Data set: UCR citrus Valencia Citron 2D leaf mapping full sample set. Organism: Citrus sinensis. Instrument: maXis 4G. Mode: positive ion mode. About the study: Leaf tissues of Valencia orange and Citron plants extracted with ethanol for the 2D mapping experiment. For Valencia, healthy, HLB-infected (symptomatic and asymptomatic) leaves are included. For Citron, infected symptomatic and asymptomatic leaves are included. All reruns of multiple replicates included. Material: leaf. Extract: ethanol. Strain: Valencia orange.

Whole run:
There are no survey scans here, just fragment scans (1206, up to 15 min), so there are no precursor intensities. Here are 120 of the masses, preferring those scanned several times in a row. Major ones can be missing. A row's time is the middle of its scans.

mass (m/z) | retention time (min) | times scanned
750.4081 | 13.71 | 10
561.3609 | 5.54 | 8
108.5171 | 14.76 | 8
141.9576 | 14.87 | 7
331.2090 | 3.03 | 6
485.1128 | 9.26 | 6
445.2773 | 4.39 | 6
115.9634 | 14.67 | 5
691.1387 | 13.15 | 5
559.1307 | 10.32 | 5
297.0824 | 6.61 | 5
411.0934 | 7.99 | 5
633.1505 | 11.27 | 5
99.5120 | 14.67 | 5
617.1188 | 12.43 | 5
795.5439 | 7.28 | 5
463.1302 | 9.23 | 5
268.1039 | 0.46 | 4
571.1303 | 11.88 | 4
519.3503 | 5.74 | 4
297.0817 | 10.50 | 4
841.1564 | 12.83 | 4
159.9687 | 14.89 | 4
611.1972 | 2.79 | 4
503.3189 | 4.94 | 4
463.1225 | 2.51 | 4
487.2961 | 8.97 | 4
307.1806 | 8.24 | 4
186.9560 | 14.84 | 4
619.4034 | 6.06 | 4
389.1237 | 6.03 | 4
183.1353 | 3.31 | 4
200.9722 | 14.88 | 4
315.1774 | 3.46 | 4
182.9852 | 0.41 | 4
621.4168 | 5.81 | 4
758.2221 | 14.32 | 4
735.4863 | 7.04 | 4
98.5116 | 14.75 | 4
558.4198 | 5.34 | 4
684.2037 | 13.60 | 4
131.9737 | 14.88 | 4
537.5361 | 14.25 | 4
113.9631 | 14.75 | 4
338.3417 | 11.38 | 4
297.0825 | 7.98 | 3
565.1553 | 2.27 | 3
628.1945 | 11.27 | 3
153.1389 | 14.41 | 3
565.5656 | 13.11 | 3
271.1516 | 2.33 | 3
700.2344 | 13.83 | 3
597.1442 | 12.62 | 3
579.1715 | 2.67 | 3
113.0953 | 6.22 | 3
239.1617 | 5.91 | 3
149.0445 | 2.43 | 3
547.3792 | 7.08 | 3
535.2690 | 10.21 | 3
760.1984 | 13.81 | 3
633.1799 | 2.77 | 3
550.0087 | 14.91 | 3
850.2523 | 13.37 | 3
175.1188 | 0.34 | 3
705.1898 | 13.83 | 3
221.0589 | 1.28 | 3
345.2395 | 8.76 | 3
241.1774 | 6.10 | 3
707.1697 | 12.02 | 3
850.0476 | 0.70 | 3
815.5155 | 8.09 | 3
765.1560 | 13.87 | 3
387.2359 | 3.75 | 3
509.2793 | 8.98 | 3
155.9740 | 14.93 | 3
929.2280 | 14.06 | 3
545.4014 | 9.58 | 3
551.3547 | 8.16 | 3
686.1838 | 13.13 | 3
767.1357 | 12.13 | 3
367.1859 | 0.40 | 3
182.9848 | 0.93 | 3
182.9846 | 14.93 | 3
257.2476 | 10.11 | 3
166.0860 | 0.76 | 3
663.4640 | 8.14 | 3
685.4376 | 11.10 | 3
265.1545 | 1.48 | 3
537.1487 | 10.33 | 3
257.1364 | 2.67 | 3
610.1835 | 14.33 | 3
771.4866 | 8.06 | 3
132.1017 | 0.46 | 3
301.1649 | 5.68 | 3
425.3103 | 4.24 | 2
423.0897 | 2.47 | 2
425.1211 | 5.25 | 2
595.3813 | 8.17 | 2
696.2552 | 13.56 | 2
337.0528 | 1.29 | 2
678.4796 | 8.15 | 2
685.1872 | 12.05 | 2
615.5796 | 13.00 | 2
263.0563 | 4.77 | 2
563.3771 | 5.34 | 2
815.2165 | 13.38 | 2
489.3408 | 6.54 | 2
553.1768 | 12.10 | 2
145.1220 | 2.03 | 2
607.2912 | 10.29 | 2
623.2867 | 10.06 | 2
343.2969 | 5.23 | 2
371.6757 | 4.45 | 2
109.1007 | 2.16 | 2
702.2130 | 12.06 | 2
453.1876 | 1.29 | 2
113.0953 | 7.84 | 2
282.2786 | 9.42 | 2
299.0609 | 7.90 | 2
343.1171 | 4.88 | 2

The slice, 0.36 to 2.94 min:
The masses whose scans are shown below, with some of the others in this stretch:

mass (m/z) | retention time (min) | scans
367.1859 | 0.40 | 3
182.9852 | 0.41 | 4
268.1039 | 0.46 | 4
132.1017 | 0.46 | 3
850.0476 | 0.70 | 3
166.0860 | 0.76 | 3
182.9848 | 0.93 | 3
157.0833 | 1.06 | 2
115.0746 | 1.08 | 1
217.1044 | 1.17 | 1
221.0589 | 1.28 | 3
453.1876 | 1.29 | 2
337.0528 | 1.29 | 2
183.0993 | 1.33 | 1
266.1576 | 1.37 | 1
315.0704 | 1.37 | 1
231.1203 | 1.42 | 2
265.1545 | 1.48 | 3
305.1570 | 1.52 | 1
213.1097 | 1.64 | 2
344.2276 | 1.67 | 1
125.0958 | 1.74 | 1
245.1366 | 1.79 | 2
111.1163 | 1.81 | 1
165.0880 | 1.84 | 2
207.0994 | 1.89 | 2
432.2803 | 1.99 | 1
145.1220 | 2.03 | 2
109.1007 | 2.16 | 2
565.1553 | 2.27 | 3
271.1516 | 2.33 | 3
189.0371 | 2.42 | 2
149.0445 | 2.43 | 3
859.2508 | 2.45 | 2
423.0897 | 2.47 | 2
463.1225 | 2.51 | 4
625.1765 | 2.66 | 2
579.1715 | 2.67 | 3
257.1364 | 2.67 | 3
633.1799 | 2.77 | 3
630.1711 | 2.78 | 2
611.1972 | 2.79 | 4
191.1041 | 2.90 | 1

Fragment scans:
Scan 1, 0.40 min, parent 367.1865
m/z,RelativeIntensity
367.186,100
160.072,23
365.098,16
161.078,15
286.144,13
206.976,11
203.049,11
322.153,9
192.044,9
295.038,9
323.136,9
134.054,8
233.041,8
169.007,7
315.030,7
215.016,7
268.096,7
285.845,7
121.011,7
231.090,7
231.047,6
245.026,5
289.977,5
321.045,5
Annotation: Composition C18H27N2O6+; not identified further. A better scan would help confirm this.

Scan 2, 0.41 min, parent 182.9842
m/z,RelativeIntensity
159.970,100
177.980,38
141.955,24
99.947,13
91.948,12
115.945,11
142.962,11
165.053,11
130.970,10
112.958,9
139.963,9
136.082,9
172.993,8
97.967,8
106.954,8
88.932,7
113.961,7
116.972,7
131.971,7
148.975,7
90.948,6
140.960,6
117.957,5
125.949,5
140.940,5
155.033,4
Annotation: Likely inorganic or metal-containing ion. A better scan would help confirm this. Confidence 0.77.

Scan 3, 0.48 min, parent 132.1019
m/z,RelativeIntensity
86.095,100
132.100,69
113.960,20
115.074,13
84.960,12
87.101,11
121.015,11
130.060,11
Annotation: Precursor loses CH2O2 to 86.095. Candidate ion formulas, none certain: C6H14NO2+, score 0.50. Top candidate: [M+H]+ of C6H13NO2.

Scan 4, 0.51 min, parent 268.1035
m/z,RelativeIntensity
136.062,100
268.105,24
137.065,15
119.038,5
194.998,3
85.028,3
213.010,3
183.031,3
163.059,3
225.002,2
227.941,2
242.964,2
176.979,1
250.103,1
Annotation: Precursor loses C5H8O4 to 136.062. [M+H]+ of C10H13N5O4; a weak lead is Adenosine, Nc1ncnc2c1ncn2C1OC(CO)C(O)C1O or something close to it. A better scan would help confirm this. Confidence 0.61.
Ranked candidates for C10H13N5O4 [M+H]+: Adenosine, Nc1ncnc2c1ncn2C1OC(CO)C(O)C1O: 0.30; none of these: 0.70

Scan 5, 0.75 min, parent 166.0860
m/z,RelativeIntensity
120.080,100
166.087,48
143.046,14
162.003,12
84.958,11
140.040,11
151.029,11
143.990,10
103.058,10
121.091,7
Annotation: Precursor loses CH2O2 to 120.080. [M+H]+ of C9H11NO2; best candidate, uncertain: Phenylalanine, NC(Cc1ccccc1)C(=O)O. Confidence 0.52.
Ranked candidates for C9H11NO2 [M+H]+: Phenylalanine, NC(Cc1ccccc1)C(=O)O: 0.52; none of these: 0.48

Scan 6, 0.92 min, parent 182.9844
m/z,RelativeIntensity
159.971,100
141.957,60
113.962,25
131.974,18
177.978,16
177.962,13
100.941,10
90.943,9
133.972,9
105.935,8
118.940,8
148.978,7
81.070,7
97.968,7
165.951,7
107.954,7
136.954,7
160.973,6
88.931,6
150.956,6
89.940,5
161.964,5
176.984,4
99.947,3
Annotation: Likely inorganic or metal-containing ion. Confidence 0.80.

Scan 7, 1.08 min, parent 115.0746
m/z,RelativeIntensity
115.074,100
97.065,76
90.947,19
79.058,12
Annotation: Precursor loses H2O to 97.065. Ion C6H11O2+, likely [M+H]+ of C6H10O2; structure open. Confidence 0.81.
Ranked candidates for C6H10O2 [M+H]+: Gamma-Caprolactone, CCC1CCC(=O)O1: 0.11; none of these: 0.89

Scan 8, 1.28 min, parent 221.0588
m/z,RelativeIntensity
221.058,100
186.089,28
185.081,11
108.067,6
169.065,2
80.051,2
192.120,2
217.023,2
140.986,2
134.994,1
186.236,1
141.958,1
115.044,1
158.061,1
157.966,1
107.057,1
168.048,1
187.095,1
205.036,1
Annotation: Precursor loses HCl to 185.081. Ion C10H10ClN4+, likely [M+H]+ of C10H9ClN4; structure open. A better scan would help confirm this. Confidence 0.92.

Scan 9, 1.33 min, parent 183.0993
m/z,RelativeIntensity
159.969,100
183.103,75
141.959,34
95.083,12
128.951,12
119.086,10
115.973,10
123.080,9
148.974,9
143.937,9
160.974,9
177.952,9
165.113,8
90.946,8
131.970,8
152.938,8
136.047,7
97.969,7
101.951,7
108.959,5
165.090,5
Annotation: Likely inorganic or metal-containing ion. A better scan would help confirm this. Confidence 0.77.

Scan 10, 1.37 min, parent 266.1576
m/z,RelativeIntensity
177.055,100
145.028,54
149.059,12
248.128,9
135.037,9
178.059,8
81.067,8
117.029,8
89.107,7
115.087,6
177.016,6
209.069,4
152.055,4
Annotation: Likely Feruloylputrescine, COc1cc(C=CC(=O)NCCCCN)ccc1O (C14H20N2O3, [M+H]+). The selected precursor is its M+1 isotope peak. Confidence 0.72.

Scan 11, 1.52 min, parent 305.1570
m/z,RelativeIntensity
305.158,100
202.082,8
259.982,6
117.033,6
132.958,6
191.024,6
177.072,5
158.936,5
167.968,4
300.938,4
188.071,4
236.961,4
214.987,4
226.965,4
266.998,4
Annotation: Composition C12H26NaO7+; not identified further. Another ion of the same compound would help confirm this.

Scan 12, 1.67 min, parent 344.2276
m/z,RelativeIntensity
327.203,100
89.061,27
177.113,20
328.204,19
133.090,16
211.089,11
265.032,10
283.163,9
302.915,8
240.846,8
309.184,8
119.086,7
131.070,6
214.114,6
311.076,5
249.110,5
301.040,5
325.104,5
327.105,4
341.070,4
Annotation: Composition C14H34NO8+; not identified further. A better scan would help confirm this.

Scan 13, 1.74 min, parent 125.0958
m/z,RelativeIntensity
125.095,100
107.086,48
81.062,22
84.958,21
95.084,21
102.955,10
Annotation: Precursor loses H2O to 107.086, CH2O to 95.084. Ion C8H13O+, likely [M+H]+ of C8H12O; structure open. Confidence 0.81.

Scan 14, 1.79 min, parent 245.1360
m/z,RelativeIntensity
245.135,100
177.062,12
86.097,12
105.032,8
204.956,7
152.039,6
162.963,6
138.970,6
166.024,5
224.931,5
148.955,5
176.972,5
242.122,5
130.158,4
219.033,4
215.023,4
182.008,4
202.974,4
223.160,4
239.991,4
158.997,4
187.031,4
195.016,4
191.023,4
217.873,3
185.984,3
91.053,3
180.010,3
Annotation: No annotation.

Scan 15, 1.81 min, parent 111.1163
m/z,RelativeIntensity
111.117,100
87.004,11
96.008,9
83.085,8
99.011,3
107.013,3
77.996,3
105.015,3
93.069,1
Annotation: Precursor loses C2H4 to 83.085. Ion formula probably C8H15+. A better scan would help confirm this.

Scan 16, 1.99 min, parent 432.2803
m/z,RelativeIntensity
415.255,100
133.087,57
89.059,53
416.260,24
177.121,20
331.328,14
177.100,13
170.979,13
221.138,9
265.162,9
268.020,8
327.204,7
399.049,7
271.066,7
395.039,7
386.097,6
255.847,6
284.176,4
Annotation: Precursor loses NH3 to 415.255. Likely Nonaethylene glycol, OCCOCCOCCOCCOCCOCCOCCOCCOCCO (C18H38O10, [M+NH4]+). Confidence 0.82.
Ranked candidates for C18H38O10 [M+NH4]+: Nonaethylene glycol, OCCOCCOCCOCCOCCOCCOCCOCCOCCO: 0.82; none of these: 0.18

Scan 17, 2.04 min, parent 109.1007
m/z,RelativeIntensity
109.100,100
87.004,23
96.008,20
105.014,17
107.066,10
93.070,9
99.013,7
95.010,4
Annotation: Ion formula probably C8H13+. A better scan would help confirm this.

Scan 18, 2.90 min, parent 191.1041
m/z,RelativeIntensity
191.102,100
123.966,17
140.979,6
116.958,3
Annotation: Ion formula probably C10H16NaO2+.

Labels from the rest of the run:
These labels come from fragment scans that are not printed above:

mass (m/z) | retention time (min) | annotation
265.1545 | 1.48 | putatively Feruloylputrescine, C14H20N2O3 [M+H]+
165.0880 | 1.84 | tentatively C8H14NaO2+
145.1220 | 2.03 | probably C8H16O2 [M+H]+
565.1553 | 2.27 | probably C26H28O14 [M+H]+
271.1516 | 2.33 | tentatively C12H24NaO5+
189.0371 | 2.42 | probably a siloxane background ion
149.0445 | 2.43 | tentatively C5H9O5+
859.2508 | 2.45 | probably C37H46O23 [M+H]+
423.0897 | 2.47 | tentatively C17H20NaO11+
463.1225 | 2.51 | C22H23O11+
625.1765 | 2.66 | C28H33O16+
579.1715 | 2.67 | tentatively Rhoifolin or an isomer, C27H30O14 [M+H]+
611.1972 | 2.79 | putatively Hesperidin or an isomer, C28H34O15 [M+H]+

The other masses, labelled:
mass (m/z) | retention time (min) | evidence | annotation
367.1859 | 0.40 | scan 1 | probably C18H27N2O6+
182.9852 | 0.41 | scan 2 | probably an inorganic or metal-containing ion
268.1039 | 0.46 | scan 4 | tentatively Adenosine or an isomer, C10H13N5O4 [M+H]+
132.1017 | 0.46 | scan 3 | unknown
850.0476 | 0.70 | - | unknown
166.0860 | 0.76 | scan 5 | tentatively Phenylalanine, C9H11NO2 [M+H]+
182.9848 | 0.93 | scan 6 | probably an inorganic or metal-containing ion
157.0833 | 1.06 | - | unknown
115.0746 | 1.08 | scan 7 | probably C6H10O2 [M+H]+
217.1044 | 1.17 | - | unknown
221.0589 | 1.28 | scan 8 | probably C10H9ClN4 [M+H]+
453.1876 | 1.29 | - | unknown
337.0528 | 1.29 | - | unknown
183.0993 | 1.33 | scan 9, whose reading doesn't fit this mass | unknown
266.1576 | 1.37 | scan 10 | perhaps an isotope peak of C14H21N2O3+
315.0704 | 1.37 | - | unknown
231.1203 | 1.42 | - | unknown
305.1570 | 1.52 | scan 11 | probably C12H26NaO7+
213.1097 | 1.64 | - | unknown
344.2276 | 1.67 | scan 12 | probably C14H34NO8+
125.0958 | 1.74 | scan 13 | probably C8H12O [M+H]+
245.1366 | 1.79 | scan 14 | unknown
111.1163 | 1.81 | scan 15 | tentatively C8H15+
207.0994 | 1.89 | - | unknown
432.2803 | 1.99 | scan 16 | likely Nonaethylene glycol, C18H38O10 [M+NH4]+, usually a lab contaminant
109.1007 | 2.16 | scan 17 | tentatively C8H13+
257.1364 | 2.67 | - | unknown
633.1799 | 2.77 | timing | probably [M+Na]+ of the molecule that gives 611.1972 (putatively Hesperidin or an isomer)
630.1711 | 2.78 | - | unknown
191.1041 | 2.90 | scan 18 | tentatively C10H16NaO2+

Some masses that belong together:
- At 2.79 min, 2 masses probably come from one molecule, putatively Hesperidin or an isomer (C28H34O15): 611.1972 [M+H]+ and 633.1799 [M+Na]+.